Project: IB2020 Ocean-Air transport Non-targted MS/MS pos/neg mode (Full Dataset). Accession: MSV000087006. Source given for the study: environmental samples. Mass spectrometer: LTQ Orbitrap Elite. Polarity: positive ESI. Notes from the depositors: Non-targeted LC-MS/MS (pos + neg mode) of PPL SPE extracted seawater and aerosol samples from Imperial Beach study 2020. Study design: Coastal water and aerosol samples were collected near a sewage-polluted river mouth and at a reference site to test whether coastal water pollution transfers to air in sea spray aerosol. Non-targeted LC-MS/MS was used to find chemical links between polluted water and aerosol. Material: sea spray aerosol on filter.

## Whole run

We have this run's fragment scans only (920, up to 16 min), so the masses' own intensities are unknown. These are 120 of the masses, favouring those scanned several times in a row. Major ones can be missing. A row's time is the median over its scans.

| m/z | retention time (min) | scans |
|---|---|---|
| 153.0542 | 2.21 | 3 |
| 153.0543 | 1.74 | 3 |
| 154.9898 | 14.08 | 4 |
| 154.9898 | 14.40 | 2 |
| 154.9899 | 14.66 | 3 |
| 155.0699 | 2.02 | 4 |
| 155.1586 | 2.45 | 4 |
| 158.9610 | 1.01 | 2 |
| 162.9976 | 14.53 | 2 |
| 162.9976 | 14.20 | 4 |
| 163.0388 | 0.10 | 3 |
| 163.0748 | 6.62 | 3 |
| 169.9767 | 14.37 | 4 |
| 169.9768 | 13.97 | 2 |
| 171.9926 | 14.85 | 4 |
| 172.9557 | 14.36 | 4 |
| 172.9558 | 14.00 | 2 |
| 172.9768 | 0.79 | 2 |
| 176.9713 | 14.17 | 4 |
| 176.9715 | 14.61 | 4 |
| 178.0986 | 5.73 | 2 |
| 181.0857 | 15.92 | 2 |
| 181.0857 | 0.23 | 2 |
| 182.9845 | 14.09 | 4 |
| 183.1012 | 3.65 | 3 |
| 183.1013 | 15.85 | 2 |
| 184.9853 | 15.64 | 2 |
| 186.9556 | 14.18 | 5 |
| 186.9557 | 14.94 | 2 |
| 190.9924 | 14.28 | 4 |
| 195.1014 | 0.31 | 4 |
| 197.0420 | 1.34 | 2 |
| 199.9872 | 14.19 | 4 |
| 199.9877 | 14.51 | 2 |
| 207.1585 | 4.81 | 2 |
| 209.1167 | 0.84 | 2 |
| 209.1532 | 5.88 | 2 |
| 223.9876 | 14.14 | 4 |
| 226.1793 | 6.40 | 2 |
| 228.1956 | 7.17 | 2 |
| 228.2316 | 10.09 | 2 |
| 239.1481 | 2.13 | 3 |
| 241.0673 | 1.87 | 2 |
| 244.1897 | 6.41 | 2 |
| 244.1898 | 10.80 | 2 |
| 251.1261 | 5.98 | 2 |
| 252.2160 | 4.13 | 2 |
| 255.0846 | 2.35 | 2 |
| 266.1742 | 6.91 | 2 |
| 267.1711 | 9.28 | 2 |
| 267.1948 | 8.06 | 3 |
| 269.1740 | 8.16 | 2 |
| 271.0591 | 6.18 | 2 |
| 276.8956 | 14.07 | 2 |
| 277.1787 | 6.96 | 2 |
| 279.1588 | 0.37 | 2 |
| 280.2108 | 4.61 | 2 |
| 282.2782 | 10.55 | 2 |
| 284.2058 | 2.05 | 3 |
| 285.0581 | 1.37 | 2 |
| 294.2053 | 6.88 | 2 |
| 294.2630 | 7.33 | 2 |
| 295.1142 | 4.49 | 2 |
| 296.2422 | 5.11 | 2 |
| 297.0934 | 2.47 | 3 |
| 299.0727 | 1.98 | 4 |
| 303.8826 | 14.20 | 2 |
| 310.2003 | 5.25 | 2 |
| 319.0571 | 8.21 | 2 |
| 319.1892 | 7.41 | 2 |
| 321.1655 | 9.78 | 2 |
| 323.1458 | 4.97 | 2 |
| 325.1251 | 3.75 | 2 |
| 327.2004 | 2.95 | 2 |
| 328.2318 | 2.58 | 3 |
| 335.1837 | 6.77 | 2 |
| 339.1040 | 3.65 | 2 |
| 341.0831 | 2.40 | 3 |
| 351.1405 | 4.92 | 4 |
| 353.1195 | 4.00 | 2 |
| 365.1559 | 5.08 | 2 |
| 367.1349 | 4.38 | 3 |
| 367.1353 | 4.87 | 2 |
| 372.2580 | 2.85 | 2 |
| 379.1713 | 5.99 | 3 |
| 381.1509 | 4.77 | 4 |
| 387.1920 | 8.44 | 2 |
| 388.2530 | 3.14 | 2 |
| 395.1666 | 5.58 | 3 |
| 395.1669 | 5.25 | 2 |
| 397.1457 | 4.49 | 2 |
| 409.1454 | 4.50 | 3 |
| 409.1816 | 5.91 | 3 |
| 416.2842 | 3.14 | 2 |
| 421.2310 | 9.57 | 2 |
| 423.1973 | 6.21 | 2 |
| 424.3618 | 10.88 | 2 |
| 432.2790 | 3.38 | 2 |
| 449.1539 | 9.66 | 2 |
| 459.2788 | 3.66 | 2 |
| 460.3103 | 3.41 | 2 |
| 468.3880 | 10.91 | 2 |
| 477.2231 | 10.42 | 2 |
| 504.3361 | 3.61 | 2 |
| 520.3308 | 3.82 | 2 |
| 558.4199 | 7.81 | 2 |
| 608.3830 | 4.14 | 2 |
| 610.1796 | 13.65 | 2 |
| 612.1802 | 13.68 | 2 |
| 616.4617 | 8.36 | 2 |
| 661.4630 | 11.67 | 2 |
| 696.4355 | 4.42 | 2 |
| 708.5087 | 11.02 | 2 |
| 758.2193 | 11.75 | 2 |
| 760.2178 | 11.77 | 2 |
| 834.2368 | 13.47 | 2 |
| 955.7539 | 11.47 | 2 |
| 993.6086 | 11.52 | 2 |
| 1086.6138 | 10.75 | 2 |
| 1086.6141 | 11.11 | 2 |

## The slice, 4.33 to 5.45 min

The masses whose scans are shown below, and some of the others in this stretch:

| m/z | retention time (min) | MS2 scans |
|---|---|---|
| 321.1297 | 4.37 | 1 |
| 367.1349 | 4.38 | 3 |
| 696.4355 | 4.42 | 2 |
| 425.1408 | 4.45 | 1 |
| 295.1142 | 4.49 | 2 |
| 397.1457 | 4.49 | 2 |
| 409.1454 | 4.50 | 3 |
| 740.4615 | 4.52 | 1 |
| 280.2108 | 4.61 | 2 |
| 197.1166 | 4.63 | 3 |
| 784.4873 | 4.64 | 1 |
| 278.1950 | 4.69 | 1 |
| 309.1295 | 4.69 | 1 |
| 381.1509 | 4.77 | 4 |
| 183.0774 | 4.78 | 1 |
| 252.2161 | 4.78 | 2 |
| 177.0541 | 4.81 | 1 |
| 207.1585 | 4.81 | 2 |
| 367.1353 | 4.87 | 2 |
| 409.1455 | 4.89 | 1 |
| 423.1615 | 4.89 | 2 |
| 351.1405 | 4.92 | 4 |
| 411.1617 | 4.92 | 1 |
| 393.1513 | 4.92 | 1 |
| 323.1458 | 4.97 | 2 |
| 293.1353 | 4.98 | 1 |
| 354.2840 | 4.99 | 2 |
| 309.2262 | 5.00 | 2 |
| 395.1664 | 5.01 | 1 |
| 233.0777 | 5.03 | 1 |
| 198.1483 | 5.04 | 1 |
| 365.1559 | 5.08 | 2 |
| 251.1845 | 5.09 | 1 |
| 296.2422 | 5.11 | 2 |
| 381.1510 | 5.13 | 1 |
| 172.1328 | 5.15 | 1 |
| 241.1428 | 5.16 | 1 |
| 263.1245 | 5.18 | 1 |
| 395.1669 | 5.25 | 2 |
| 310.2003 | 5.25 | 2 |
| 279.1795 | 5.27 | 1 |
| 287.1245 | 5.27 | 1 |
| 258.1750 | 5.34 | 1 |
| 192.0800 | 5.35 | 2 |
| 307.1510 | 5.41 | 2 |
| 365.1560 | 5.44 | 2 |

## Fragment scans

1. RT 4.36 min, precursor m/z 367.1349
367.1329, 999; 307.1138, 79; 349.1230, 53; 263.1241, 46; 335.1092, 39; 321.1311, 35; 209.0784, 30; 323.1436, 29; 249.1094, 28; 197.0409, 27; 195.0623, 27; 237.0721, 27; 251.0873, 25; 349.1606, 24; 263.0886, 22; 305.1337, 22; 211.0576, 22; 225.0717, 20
Ion C16H24NaO8+, likely [M+Na]+ of C16H24O8; structure open. Estimated probability 0.86.
Fragment ions: 367.1329 precursor; 349.1230 C16H22NaO7+ (H2O lost); 335.1092 C15H20NaO7+ (CH4O lost); 307.1138 C14H20NaO6+ (C2H4O2 lost); 305.1337 C15H22NaO5+ (CH2O3 lost); 263.1241 C13H20NaO4+; 263.0886 C12H16NaO5+; 251.0873 C11H16NaO5+; 249.1094 C12H18NaO4+; 237.0721 C10H14NaO5+; 225.0717 C9H14NaO5+; 211.0576 C8H12NaO5+; 209.0784 C9H14NaO4+; 197.0409 C7H10NaO5+; 195.0623 C8H12NaO4+

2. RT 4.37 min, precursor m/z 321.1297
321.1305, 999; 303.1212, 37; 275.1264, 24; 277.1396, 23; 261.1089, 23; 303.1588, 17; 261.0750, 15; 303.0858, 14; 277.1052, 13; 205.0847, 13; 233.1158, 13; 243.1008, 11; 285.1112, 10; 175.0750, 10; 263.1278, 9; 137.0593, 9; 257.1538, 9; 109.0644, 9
Ion C15H22NaO6+, likely [M+Na]+ of C15H22O6; structure open.

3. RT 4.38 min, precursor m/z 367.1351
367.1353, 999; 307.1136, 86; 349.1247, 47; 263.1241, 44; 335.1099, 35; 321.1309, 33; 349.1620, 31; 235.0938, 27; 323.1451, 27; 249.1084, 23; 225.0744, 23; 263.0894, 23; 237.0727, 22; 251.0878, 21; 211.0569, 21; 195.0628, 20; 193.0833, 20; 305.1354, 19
Ion C16H24NaO8+, likely [M+Na]+ of C16H24O8; structure open. Estimated probability 0.86.
Fragment ions: 367.1353 precursor; 349.1247 C16H22NaO7+ (H2O lost); 323.1451 C15H24NaO6+ (CO2 lost); 307.1136 C14H20NaO6+ (C2H4O2 lost); 305.1354 C15H22NaO5+ (CH2O3 lost); 263.1241 C13H20NaO4+; 263.0894 C14H15O5+; 251.0878 C11H16NaO5+; 249.1084 C12H18NaO4+; 237.0727 C10H14NaO5+; 235.0938 C11H16NaO4+; 225.0744 C11H13O5+; 211.0569 C8H12NaO5+; 195.0628 C8H12NaO4+; 193.0833 C9H14NaO3+

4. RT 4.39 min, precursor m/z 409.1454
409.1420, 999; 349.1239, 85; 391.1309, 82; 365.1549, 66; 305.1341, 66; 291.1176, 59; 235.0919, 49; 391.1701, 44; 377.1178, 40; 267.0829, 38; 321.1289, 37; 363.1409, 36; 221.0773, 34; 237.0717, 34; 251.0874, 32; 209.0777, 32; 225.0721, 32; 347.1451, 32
Neutral losses: CH4O to 377.1178, CO2 to 365.1549, C2H4O2 to 349.1239. No formula scored well. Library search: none.

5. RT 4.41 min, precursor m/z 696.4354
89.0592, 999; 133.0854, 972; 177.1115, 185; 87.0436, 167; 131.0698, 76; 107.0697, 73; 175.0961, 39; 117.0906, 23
[M+NH4]+ of C30H62O16, probably HO-PEG15-OH, OCCOCCOCCOCCOCCOCCOCCOCCOCCOCCOCCOCCOCCOCCOCCO. Estimated probability 0.89. Class: Organooxygen compounds.
Chance of each structure for C30H62O16 [M+NH4]+: HO-PEG15-OH, OCCOCCOCCOCCOCCOCCOCCOCCOCCOCCOCCOCCOCCOCCOCCO 0.89; other 0.11
Fragment ions: 177.1115 C8H17O4+; 133.0854 C6H13O3+; 131.0698 C6H11O3+; 107.0697 C4H11O3+; 89.0592 C4H9O2+; 87.0436 C4H7O2+

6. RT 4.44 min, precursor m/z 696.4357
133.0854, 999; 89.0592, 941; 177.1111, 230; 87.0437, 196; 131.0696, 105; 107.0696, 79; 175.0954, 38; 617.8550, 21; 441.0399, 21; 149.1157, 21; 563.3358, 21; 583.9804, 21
[M+NH4]+ of C30H62O16, probably HO-PEG15-OH, OCCOCCOCCOCCOCCOCCOCCOCCOCCOCCOCCOCCOCCOCCOCCO. Estimated probability 0.89. Class: Organooxygen compounds.
Chance of each structure for C30H62O16 [M+NH4]+: HO-PEG15-OH, OCCOCCOCCOCCOCCOCCOCCOCCOCCOCCOCCOCCOCCOCCOCCO 0.89; other 0.11
Fragment ions: 177.1111 C8H17O4+; 133.0854 C6H13O3+; 131.0696 C6H11O3+; 107.0696 C4H11O3+; 89.0592 C4H9O2+; 87.0437 C4H7O2+

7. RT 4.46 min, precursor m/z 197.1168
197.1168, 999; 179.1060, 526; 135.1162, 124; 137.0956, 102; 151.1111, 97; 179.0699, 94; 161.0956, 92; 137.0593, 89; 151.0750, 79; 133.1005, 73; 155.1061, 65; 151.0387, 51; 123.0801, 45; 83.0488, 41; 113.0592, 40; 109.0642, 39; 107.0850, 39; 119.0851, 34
Likely Loliolide, CC1(C)CC(O)CC2(C)OC(=O)C=C12 or a close isomer (C11H16O3, [M+H]+). Estimated probability 0.82. Class: Benzofurans.
Chance of each structure for C11H16O3 [M+H]+: Loliolide, CC1(C)CC(O)CC2(C)OC(=O)C=C12 0.42; other 0.58
Fragment ions: 197.1168 precursor; 179.1060 C11H15O2+ (H2O lost); 161.0956 C11H13O+ (2 H2O lost); 155.1061 C9H15O2+ (C2H2O lost); 151.1111 C10H15O+ (CH2O2 lost); 151.0750 C9H11O2+ (C2H6O lost); 137.0956 C9H13O+ (C2H4O2 lost); 137.0593 C8H9O2+ (C3H8O lost); 135.1162 C10H15+ (CH2O3 lost); 133.1005 C10H13+ (CH2O2 + H2O lost); 123.0801 C8H11O+ (C3H6O2 lost); 119.0851 C9H11+ (C2H6O3 lost); 113.0592 C6H9O2+ (C5H8O lost); 109.0642 C7H9O+ (C4H8O2 lost); 107.0850 C8H11+ (C3H6O3 lost); 83.0488 C5H7O+

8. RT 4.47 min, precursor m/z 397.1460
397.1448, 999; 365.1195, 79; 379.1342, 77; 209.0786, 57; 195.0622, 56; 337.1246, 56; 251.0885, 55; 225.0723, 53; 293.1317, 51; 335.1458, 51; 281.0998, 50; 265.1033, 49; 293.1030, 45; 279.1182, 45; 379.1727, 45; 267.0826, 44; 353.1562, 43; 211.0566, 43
Ion formula probably C17H26NaO9+. Estimated probability 0.59.
Fragment ions: 397.1448 precursor; 379.1342 C17H24NaO8+ (H2O lost); 365.1195 C16H22NaO8+ (CH4O lost); 353.1562 C16H26NaO7+ (CO2 lost); 337.1246 C15H22NaO7+ (C2H4O2 lost); 335.1458 C16H24NaO6+ (CH2O3 lost); 281.0998 C14H17O6+; 279.1182 C13H20NaO5+; 267.0826 C11H16NaO6+; 265.1033 C12H18NaO5+; 251.0885 C11H16NaO5+; 225.0723 C9H14NaO5+; 211.0566 C8H12NaO5+; 195.0622 C8H12NaO4+

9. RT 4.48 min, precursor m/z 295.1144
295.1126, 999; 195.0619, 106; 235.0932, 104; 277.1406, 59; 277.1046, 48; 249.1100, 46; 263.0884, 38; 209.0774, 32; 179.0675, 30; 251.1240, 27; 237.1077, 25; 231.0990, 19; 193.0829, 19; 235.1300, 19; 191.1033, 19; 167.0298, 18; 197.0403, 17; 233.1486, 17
Ion formula probably C13H20NaO6+. Estimated probability 0.63.
Fragment ions: 295.1126 precursor; 263.0884 C12H16NaO5+ (CH4O lost); 251.1240 C12H20NaO4+ (CO2 lost); 237.1077 C11H18NaO4+ (C2H2O2 lost); 235.0932 C11H16NaO4+ (C2H4O2 lost); 231.0990 C12H16NaO3+ (CH2O2 + H2O lost); 209.0774 C9H14NaO4+ (C4H6O2 lost); 197.0403 C7H10NaO5+ (C6H10O lost); 195.0619 C8H12NaO4+; 193.0829 C9H14NaO3+; 191.1033 C10H16NaO2+; 179.0675 C8H12NaO3+; 167.0298 C6H8NaO4+

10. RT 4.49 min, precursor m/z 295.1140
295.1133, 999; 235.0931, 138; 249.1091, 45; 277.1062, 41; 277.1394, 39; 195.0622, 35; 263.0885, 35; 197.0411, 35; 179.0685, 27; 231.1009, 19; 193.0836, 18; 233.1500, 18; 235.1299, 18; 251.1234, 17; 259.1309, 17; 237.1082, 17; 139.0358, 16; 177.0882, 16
Ion formula probably C13H20NaO6+. Estimated probability 0.63.
Fragment ions: 295.1133 precursor; 263.0885 C12H16NaO5+ (CH4O lost); 251.1234 C12H20NaO4+ (CO2 lost); 249.1091 C12H18NaO4+ (CH2O2 lost); 237.1082 C11H18NaO4+ (C2H2O2 lost); 235.0931 C11H16NaO4+ (C2H4O2 lost); 197.0411 C7H10NaO5+ (C6H10O lost); 195.0622 C8H12NaO4+; 179.0685 C10H11O3+; 177.0882 C9H14NaO2+; 139.0358 C5H8NaO3+

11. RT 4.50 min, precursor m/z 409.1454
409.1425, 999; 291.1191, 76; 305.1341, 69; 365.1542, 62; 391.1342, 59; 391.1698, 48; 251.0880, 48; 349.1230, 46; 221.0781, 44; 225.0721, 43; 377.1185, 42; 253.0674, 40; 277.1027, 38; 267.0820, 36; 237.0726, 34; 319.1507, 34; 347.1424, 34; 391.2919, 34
Neutral losses: H2O to 391.1342, CH4O to 377.1185, CO2 to 365.1542, C2H4O2 to 349.1230. No formula scored well. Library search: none.

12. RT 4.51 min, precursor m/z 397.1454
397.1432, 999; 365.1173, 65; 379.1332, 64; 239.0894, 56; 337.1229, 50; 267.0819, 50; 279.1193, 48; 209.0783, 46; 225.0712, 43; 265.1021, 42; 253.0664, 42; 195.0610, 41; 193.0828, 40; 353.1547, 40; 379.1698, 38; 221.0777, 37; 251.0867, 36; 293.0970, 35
Ion formula probably C17H26NaO9+. Estimated probability 0.83.
Fragment ions: 397.1432 precursor; 353.1547 C16H26NaO7+ (CO2 lost); 279.1193 C13H20NaO5+; 267.0819 C11H16NaO6+; 253.0664 C10H14NaO6+; 239.0894 C12H15O5+; 221.0777 C10H14NaO4+; 209.0783 C9H14NaO4+; 195.0610 C8H12NaO4+; 193.0828 C9H14NaO3+

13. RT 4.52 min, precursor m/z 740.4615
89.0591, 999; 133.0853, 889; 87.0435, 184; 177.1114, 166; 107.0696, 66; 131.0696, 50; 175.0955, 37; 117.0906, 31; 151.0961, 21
[M+NH4]+ of C32H66O17, probably HO-PEG16-OH, OCCOCCOCCOCCOCCOCCOCCOCCOCCOCCOCCOCCOCCOCCOCCOCCO. Estimated probability 0.84. Class: Organooxygen compounds.
Chance of each structure for C32H66O17 [M+NH4]+: HO-PEG16-OH, OCCOCCOCCOCCOCCOCCOCCOCCOCCOCCOCCOCCOCCOCCOCCOCCO 0.84; other 0.16
Fragment ions: 177.1114 C8H17O4+; 133.0853 C6H13O3+; 131.0696 C6H11O3+; 107.0696 C4H11O3+; 89.0591 C4H9O2+; 87.0435 C4H7O2+

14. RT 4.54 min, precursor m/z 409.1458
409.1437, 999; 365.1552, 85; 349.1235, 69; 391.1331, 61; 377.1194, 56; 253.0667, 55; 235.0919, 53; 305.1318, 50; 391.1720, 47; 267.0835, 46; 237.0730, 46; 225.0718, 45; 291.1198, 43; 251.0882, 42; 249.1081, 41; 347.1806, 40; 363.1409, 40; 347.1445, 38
Ion C18H26NaO9+, likely [M+Na]+ of C18H26O9; structure open. A better scan would help confirm this. Estimated probability 0.71.
Fragment ions: 409.1437 precursor; 377.1194 C17H22NaO8+ (CH4O lost); 365.1552 C17H26NaO7+ (CO2 lost); 363.1409 C17H24NaO7+ (CH2O2 lost); 349.1235 C16H22NaO7+ (C2H4O2 lost); 347.1445 C17H24NaO6+ (CH2O3 lost); 291.1198 C14H20NaO5+; 267.0835 C11H16NaO6+; 253.0667 C10H14NaO6+; 251.0882 C11H16NaO5+; 249.1081 C12H18NaO4+; 237.0730 C10H14NaO5+; 225.0718 C9H14NaO5+

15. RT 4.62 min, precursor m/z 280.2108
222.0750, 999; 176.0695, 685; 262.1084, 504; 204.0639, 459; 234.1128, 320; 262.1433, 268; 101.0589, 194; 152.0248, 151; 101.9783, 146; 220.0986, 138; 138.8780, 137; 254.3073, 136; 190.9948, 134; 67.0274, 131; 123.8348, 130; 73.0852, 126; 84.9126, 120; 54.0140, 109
Ion formula probably C13H30NO5+. The call may need more than this one scan.

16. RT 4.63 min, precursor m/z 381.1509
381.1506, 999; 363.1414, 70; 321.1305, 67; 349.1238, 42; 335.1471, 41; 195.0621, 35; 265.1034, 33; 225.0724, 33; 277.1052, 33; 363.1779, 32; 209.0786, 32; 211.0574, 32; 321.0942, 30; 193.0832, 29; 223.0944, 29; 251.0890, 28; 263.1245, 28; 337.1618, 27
Ion C17H26NaO8+, likely [M+Na]+ of C17H26O8; structure open. Estimated probability 0.78.
Fragment ions: 381.1506 precursor; 349.1238 C16H22NaO7+ (CH4O lost); 277.1052 C15H17O5+; 265.1034 C12H18NaO5+; 263.1245 C13H20NaO4+; 225.0724 C9H14NaO5+; 211.0574 C8H12NaO5+; 195.0621 C8H12NaO4+; 193.0832 C9H14NaO3+

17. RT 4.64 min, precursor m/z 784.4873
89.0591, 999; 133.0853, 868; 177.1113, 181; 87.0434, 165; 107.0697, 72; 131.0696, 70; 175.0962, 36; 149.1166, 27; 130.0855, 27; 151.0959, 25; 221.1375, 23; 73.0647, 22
[M+NH4]+ of C34H70O18, probably HO-PEG17-OH, OCCOCCOCCOCCOCCOCCOCCOCCOCCOCCOCCOCCOCCOCCOCCOCCOCCO. Estimated probability 0.87. Class: Organooxygen compounds.
Chance of each structure for C34H70O18 [M+NH4]+: HO-PEG17-OH, OCCOCCOCCOCCOCCOCCOCCOCCOCCOCCOCCOCCOCCOCCOCCOCCOCCO 0.87; other 0.13
Fragment ions: 177.1113 C8H17O4+; 133.0853 C6H13O3+; 131.0696 C6H11O3+; 107.0697 C4H11O3+; 89.0591 C4H9O2+; 87.0434 C4H7O2+

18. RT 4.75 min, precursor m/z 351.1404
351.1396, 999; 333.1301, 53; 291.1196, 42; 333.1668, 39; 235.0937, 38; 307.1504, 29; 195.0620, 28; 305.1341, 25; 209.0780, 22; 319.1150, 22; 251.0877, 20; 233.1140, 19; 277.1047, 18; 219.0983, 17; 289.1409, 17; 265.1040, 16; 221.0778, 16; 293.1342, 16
Ion C16H24NaO7+, likely [M+Na]+ of C16H24O7; structure open. Estimated probability 0.79.
Fragment ions: 351.1396 precursor; 333.1301 C16H22NaO6+ (H2O lost); 307.1504 C15H24NaO5+ (CO2 lost); 305.1341 C15H22NaO5+ (CH2O2 lost); 293.1342 C14H22NaO5+ (C2H2O2 lost); 291.1196 C14H20NaO5+ (C2H4O2 lost); 265.1040 C12H18NaO5+ (C4H6O2 lost); 251.0877 C11H16NaO5+; 235.0937 C11H16NaO4+; 233.1140 C12H18NaO3+; 221.0778 C10H14NaO4+; 219.0983 C11H16NaO3+; 209.0780 C9H14NaO4+; 195.0620 C8H12NaO4+

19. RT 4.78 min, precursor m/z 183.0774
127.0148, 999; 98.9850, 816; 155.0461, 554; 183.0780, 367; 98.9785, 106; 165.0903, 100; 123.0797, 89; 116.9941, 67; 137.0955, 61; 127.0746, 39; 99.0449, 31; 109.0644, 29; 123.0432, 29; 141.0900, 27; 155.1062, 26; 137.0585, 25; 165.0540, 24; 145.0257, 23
[M+H]+ of C6H15O4P; a weak lead is Triethyl phosphate, CCOP(=O)(OCC)OCC or something close to it. A better scan would help confirm this. Estimated probability 0.69.
Chance of each structure for C6H15O4P [M+H]+: Triethyl phosphate, CCOP(=O)(OCC)OCC 0.45; other 0.55
Fragment ions: 183.0780 precursor; 155.0461 C4H12O4P+ (C2H4 lost); 127.0148 C2H8O4P+ (C4H8 lost)

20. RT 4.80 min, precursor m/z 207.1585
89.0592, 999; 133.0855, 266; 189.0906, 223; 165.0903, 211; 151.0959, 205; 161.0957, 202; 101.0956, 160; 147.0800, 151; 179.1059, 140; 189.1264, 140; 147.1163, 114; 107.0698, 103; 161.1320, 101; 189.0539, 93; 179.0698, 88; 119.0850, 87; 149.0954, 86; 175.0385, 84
Tentatively Triethylene glycol monobutyl ether, CCCCOCCOCCOCCO (C10H22O4, [M+H]+). Estimated probability 0.64. Class: Organooxygen compounds.
Chance of each structure for C10H22O4 [M+H]+: Triethylene glycol monobutyl ether, CCCCOCCOCCOCCO 0.64; other 0.36
Fragment ions: 151.0959 C6H15O4+ (C4H8 lost); 133.0855 C6H13O3+ (C4H10O lost); 119.0850 C9H11+; 107.0698 C4H11O3+; 101.0956 C6H13O+; 89.0592 C4H9O2+

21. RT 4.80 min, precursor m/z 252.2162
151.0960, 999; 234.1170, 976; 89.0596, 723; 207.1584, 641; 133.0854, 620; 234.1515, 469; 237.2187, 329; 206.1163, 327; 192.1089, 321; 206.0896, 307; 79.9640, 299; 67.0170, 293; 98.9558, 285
Ion formula C12H30NO4+; adduct and structure open. A better scan would help confirm this.

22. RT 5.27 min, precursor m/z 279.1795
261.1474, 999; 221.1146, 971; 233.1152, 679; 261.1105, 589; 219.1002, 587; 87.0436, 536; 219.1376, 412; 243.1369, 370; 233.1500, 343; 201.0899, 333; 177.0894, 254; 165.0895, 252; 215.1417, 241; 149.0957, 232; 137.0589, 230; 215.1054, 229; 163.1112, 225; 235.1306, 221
Ion formula C13H27O6+; adduct and structure open. A better scan would help confirm this.

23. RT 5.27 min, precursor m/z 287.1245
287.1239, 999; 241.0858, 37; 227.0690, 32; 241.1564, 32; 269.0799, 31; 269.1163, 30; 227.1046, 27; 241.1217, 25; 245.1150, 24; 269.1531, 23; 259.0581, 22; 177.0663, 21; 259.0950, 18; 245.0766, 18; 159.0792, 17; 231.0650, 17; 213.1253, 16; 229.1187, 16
Likely metal adduct ion. Estimated probability 0.54.

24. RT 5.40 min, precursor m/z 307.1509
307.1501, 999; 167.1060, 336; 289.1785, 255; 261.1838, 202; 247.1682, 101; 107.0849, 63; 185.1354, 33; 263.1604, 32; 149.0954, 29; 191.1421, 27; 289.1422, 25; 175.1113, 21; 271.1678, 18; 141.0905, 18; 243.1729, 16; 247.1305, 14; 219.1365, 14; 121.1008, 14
Ion C15H24NaO5+, likely [M+Na]+ of C15H24O5; structure open.

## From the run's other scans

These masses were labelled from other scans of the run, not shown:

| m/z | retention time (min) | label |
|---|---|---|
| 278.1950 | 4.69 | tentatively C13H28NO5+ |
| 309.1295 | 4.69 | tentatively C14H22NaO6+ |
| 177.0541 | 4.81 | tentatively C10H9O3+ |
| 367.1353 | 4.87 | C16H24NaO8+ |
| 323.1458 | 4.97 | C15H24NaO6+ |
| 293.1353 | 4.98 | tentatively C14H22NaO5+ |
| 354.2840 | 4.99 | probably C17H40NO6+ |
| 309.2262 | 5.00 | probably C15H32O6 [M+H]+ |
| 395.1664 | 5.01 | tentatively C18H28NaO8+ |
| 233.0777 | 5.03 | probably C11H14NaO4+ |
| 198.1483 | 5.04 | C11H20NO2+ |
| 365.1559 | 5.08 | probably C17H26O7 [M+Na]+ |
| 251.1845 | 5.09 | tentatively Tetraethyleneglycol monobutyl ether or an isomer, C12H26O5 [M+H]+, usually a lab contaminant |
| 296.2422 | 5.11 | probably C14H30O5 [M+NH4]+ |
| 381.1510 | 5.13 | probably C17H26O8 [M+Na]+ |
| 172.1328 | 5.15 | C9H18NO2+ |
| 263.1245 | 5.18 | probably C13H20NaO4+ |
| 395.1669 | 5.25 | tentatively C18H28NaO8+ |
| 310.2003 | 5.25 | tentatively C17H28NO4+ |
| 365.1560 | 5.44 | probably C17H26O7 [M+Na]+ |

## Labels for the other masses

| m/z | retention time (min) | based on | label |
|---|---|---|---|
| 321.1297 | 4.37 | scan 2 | probably C15H22O6 [M+Na]+ |
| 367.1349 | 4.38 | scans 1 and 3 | probably C16H24O8 [M+Na]+ |
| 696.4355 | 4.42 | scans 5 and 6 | likely HO-PEG15-OH, C30H62O16 [M+NH4]+, usually a lab contaminant |
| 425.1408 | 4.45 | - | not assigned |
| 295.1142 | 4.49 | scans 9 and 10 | tentatively C13H20NaO6+ |
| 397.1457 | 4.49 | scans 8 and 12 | tentatively C17H26NaO9+ |
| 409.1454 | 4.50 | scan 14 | probably C18H26O9 [M+Na]+ |
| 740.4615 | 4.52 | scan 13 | likely HO-PEG16-OH, C32H66O17 [M+NH4]+, usually a lab contaminant |
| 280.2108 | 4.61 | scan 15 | tentatively C13H30NO5+ |
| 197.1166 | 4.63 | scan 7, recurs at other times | likely Loliolide or an isomer, C11H16O3 [M+H]+ (perhaps background, or a peak's tail) |
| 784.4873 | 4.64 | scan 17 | likely HO-PEG17-OH, C34H70O18 [M+NH4]+, usually a lab contaminant |
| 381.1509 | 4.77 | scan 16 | probably C17H26O8 [M+Na]+ |
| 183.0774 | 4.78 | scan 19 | tentatively Triethyl phosphate or an isomer, C6H15O4P [M+H]+, usually a lab contaminant |
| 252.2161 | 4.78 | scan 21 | probably C12H30NO4+ |
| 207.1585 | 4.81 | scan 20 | tentatively Triethylene glycol monobutyl ether, C10H22O4 [M+H]+, usually a lab contaminant |
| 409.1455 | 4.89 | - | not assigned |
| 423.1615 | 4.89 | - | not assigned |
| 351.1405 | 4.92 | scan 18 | probably C16H24O7 [M+Na]+ |
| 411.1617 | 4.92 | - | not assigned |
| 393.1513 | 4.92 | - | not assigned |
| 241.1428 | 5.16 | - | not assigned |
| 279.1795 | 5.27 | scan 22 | probably C13H27O6+ |
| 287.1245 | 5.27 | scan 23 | probably a metal adduct ion |
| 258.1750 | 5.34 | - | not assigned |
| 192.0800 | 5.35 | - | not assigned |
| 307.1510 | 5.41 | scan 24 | probably C15H24O5 [M+Na]+ |